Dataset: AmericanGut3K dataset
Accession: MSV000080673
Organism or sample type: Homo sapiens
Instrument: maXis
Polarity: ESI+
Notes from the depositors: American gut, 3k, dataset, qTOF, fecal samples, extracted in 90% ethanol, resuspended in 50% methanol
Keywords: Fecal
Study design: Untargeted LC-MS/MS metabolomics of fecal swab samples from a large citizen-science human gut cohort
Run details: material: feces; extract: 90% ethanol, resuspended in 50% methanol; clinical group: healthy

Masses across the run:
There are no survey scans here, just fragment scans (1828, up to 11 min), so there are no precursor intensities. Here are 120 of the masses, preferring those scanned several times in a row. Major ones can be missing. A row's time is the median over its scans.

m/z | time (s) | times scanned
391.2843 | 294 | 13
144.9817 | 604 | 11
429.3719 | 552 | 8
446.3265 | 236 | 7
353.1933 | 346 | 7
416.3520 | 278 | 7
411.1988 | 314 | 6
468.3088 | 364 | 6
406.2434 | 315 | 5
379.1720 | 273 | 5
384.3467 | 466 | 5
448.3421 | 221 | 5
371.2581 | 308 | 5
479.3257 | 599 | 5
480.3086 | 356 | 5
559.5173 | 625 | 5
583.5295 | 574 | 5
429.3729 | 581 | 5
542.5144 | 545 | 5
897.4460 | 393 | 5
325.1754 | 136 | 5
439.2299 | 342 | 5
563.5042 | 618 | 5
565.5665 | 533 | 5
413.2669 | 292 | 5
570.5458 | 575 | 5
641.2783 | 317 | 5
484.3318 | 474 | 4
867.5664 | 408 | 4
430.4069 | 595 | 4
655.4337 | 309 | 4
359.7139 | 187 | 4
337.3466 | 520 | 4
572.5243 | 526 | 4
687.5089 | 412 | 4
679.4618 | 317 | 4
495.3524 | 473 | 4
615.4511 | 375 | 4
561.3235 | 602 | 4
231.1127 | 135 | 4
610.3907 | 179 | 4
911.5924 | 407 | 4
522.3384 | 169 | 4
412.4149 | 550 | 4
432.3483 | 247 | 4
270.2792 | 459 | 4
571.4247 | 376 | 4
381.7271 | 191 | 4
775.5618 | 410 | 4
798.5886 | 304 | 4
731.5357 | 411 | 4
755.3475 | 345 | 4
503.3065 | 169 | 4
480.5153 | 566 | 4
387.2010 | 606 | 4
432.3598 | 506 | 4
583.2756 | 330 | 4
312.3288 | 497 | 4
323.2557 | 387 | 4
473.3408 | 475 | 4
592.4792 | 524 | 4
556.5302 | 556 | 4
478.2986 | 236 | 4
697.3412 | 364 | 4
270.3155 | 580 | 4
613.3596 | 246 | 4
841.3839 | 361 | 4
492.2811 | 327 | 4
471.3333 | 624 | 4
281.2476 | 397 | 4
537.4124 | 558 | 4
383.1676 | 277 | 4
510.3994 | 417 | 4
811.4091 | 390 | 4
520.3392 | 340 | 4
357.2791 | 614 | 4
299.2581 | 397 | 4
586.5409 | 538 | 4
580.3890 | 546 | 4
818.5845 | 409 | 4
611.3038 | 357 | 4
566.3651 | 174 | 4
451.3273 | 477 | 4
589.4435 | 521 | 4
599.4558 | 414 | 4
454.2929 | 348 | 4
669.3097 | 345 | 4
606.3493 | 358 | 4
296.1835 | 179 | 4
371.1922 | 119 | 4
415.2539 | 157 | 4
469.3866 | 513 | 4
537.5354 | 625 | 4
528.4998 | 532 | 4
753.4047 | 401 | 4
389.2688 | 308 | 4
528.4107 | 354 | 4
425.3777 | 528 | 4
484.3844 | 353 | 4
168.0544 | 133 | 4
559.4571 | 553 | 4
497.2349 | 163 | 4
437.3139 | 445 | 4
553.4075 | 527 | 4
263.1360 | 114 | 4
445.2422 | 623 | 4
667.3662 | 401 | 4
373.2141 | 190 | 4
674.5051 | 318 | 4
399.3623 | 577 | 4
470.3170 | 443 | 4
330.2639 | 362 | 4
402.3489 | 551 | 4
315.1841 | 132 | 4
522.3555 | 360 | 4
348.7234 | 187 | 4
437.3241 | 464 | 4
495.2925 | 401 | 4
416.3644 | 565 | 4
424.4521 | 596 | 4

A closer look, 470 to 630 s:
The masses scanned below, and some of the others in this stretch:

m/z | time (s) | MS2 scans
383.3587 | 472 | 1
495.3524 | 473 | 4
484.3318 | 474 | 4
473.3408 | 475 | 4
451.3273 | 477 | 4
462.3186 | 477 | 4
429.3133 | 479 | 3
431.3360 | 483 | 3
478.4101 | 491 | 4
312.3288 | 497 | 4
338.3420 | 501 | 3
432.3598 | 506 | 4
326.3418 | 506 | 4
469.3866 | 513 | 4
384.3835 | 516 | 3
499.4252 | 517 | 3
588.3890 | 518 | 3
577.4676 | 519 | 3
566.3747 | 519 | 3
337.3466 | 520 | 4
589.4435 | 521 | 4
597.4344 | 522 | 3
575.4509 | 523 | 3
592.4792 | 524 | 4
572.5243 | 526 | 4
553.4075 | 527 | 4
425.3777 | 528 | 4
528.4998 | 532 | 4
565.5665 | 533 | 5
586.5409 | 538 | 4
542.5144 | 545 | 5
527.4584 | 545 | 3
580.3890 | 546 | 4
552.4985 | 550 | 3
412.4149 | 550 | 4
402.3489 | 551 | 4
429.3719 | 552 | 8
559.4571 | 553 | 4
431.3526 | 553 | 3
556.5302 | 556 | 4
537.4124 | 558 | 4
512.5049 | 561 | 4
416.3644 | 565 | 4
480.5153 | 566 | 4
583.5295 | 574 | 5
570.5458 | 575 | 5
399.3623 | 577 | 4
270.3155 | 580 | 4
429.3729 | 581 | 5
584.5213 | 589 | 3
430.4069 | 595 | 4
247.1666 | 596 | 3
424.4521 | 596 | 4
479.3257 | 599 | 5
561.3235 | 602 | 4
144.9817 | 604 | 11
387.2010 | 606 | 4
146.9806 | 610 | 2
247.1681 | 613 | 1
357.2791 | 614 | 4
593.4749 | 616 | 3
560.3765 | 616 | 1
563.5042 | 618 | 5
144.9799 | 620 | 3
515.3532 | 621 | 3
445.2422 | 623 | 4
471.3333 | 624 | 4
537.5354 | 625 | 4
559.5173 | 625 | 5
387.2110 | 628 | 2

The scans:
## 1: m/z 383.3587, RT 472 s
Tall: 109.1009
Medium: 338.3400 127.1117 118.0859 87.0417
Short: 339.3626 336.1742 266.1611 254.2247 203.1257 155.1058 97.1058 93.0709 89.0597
Small ions: 127.1117 C8H15O+, 118.0859 C5H12NO2+, 109.1009 C8H13+, 89.0597 C4H9O2+. No formula scored well. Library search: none.

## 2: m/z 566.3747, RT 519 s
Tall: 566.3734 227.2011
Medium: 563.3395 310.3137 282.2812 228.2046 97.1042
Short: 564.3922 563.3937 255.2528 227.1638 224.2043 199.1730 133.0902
No formula scored well. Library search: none.

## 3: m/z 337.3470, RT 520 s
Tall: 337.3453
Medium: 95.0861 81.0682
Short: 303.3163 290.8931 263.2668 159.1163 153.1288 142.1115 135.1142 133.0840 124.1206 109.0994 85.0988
Composition C23H45O+; not identified further. This scan alone may not settle the call.

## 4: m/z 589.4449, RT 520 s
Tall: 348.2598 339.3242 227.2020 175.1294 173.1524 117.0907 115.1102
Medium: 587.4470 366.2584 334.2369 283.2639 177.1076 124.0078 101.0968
Tentative composition C36H61O6+. This scan alone may not settle the call.

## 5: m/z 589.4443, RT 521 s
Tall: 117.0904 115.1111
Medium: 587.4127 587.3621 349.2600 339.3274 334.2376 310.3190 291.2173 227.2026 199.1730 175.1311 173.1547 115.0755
Tentative composition C36H61O6+. This scan alone may not settle the call.

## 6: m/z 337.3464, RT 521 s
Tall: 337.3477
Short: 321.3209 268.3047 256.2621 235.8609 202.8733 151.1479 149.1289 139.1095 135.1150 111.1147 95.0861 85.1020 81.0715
Tentative composition C23H45O+. This scan alone may not settle the call.

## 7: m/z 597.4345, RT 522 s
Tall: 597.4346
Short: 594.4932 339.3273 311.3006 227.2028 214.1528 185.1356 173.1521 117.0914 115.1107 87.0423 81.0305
Tentative composition C32H62NaO8+. Another ion of the same compound would help confirm this.

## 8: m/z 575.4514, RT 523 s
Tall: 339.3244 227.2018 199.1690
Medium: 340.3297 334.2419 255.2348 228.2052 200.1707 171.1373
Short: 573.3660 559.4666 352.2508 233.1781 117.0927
Tentative composition C32H63O8+. This scan alone may not settle the call. Estimated probability 0.82.
Annotated peaks: 171.1373: C10H19O2+; 199.1690: C12H23O2+; 339.3244: C22H43O2+

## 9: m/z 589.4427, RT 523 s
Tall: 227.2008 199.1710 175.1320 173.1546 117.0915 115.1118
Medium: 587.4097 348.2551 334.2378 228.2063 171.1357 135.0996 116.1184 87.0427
Small ions: 116.1184 C5H14N3+, 115.1118 C7H15O+. No formula scored well. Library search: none.

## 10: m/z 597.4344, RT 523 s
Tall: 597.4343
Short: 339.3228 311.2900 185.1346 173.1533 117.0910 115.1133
Tentative composition C32H62NaO8+. Another ion of the same compound would help confirm this.

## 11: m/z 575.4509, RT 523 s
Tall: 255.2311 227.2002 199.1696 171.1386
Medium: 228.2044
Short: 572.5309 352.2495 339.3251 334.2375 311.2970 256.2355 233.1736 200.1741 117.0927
Composition C32H63O8+; not identified further. This scan alone may not settle the call. Estimated probability 0.92.
Candidates for C32H62O8 [M+H]+, with the chance of each: CCCCCCCCCCCC(=O)OCCOCCOCCOCCOCCOC(=O)CCCCCCCCC (10%); other (90%)
Annotated peaks: 171.1386: C10H19O2+; 199.1696: C12H23O2+; 227.2002: C14H27O2+; 233.1736: C12H25O4+; 255.2311: C16H31O2+; 339.3251: C22H43O2+

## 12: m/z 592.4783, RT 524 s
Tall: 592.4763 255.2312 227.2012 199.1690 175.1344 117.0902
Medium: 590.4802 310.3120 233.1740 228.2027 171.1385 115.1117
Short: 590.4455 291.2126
Tentative composition C32H66NO8+. Another ion of the same compound would help confirm this. Estimated probability 0.88.
Annotated peaks: 115.1117: C7H15O+; 117.0902: C6H13O2+; 171.1385: C10H19O2+; 175.1344: C12H17N+•; 199.1690: C12H23O2+; 227.2012: C14H27O2+; 233.1740: C12H25O4+; 255.2312: C16H31O2+; 592.4763: precursor

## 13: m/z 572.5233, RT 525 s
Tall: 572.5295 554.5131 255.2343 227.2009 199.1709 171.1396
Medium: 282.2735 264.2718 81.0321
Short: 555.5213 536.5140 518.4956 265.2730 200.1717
Neutral losses: H2O to 554.5131. No formula scored well. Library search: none.

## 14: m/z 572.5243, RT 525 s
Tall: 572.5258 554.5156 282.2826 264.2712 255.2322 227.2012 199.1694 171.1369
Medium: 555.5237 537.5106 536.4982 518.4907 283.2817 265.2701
Tentative composition C34H70NO5+.

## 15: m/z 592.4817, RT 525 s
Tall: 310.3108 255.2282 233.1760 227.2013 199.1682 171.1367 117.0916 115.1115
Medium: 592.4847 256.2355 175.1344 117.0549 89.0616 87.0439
Small ions: 117.0549 C5H9O3+, 115.1115 C7H15O+, 87.0439 C4H7O2+. No formula scored well. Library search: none.

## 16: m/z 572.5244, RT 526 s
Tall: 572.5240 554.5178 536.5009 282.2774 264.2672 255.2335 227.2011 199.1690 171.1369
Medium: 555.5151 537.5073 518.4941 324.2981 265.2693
Tentative composition C34H70NO5+.

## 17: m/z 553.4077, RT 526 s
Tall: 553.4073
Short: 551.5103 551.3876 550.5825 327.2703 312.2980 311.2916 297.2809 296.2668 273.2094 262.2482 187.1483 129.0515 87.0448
Composition C30H58NaO7+; not identified further. Another ion of the same compound would help confirm this.

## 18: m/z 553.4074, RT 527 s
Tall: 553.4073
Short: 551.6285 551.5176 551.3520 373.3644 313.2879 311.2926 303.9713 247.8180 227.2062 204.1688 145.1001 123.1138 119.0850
Composition C30H58NaO7+; not identified further. Another ion of the same compound would help confirm this.

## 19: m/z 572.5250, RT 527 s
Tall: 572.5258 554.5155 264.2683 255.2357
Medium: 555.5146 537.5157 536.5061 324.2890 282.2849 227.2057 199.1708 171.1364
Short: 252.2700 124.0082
Likely formula C34H69NO5 ([M+H]+, ion C34H70NO5+).

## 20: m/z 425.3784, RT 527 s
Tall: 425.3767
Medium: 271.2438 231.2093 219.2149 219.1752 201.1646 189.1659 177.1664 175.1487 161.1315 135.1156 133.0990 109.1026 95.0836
Tentative composition C30H49O+.

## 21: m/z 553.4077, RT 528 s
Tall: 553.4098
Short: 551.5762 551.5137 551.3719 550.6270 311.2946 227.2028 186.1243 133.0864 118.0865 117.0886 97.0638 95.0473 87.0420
Composition C30H58NaO7+; not identified further. Another ion of the same compound would help confirm this.

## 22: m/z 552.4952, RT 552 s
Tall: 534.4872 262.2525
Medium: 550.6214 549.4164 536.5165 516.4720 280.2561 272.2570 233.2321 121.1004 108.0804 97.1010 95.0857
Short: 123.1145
Neutral losses: 2 H2O to 516.4720. Small ions: 121.1004 C9H13+, 108.0804 C7H10N+, 97.1010 C7H13+, 95.0857 C7H11+. No formula scored well. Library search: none.

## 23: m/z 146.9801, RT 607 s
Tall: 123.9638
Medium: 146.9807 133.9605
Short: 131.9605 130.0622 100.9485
Likely inorganic or metal-containing ion. Estimated probability 0.65.

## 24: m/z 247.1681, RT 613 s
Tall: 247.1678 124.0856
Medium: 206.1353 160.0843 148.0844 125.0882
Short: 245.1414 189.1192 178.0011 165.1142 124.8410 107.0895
Tentative composition C16H23O2+. This scan alone may not settle the call. Much of the strong signal is not assigned to this ion.

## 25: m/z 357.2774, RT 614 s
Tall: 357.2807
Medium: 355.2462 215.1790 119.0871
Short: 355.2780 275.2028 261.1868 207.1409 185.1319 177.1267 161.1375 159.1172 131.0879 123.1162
Small ions: 159.1172 C12H15+, 123.1162 C9H15+. No formula scored well. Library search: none.

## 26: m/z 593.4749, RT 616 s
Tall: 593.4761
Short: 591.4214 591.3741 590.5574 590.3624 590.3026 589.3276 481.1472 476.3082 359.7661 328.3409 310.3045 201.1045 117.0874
Tentative composition C36H65O6+. This scan alone may not settle the call.

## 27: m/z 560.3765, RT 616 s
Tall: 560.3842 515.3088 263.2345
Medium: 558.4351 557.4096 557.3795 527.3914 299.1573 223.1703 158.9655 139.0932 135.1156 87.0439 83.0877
Small ions: 87.0439 C4H7O2+. No formula scored well. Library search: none.

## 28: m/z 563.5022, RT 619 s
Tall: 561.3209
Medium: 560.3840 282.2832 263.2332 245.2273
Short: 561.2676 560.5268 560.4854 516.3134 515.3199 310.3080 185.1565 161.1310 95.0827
Composition C36H67O4+; not identified further. This scan alone may not settle the call. Much of the strong signal is not assigned to this ion.

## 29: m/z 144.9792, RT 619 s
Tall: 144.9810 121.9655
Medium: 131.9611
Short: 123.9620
Likely inorganic or metal-containing ion. This scan alone may not settle the call. Estimated probability 0.74.

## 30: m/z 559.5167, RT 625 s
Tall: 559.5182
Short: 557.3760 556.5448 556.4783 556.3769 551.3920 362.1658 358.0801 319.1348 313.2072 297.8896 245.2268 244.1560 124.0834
Tentative composition C34H68N2NaO2+. Another ion of the same compound would help confirm this.

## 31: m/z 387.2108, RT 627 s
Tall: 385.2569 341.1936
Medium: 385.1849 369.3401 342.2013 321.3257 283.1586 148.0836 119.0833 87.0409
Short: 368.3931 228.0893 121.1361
Tentative composition C22H31N2O2S+. This scan alone may not settle the call.

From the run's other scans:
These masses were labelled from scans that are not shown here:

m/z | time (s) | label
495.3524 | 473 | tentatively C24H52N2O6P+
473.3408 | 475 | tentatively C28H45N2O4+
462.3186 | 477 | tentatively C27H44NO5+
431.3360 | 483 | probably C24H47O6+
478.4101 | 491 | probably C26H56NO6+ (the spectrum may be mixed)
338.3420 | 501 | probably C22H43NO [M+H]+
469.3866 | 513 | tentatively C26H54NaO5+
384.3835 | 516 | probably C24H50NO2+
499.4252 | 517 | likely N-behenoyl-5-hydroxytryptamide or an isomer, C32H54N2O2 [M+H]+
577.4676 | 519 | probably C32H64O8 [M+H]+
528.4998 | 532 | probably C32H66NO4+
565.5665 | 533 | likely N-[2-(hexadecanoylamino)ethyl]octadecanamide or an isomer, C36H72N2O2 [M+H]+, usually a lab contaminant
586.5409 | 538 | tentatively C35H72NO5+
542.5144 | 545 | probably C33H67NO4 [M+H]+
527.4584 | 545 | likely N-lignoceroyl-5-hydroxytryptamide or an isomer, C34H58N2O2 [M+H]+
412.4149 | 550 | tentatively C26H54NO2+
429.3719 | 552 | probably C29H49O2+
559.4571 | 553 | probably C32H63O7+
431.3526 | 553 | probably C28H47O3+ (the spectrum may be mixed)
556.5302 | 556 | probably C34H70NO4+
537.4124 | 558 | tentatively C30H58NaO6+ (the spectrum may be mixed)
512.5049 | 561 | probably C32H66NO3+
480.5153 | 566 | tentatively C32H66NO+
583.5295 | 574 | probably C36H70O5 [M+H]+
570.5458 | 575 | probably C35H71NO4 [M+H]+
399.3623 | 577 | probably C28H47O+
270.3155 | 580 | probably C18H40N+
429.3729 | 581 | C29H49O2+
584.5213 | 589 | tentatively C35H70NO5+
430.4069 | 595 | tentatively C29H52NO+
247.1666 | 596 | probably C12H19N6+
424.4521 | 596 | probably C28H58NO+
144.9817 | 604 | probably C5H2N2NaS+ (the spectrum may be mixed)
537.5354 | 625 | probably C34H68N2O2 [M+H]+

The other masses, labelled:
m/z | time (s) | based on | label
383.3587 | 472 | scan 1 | unknown
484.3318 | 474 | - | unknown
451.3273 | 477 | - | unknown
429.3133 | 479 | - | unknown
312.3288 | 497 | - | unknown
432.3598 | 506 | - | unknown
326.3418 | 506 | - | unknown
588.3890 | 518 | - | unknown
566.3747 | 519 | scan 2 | unknown
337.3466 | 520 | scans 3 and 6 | probably C23H45O+
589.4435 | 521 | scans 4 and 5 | tentatively C36H61O6+
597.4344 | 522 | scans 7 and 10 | tentatively C32H62NaO8+
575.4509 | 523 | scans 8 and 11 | tentatively C32H63O8+
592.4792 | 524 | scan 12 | tentatively C32H66NO8+
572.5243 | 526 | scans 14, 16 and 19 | probably C34H69NO5 [M+H]+
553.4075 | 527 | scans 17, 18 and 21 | probably C30H58NaO7+
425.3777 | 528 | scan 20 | tentatively C30H49O+
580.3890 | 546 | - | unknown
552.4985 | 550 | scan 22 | unknown
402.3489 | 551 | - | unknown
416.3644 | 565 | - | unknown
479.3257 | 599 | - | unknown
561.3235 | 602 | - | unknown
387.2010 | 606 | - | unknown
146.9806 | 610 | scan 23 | probably an inorganic or metal-containing ion
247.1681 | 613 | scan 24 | tentatively C16H23O2+ (the spectrum may be mixed)
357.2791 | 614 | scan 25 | unknown
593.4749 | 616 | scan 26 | tentatively C36H65O6+
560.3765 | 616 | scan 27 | unknown
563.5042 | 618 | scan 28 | probably C36H67O4+ (the spectrum may be mixed)
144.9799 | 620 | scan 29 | probably an inorganic or metal-containing ion
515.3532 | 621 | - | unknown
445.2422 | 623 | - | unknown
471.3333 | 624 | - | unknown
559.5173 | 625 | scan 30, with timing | probably [M+Na]+ of the molecule that gives 537.5354 (C34H68N2O2)
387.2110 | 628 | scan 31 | tentatively C22H31N2O2S+

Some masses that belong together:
- At 625 s, 2 masses probably come from one molecule, C34H68N2O2: 537.5354 [M+H]+ and 559.5173 [M+Na]+.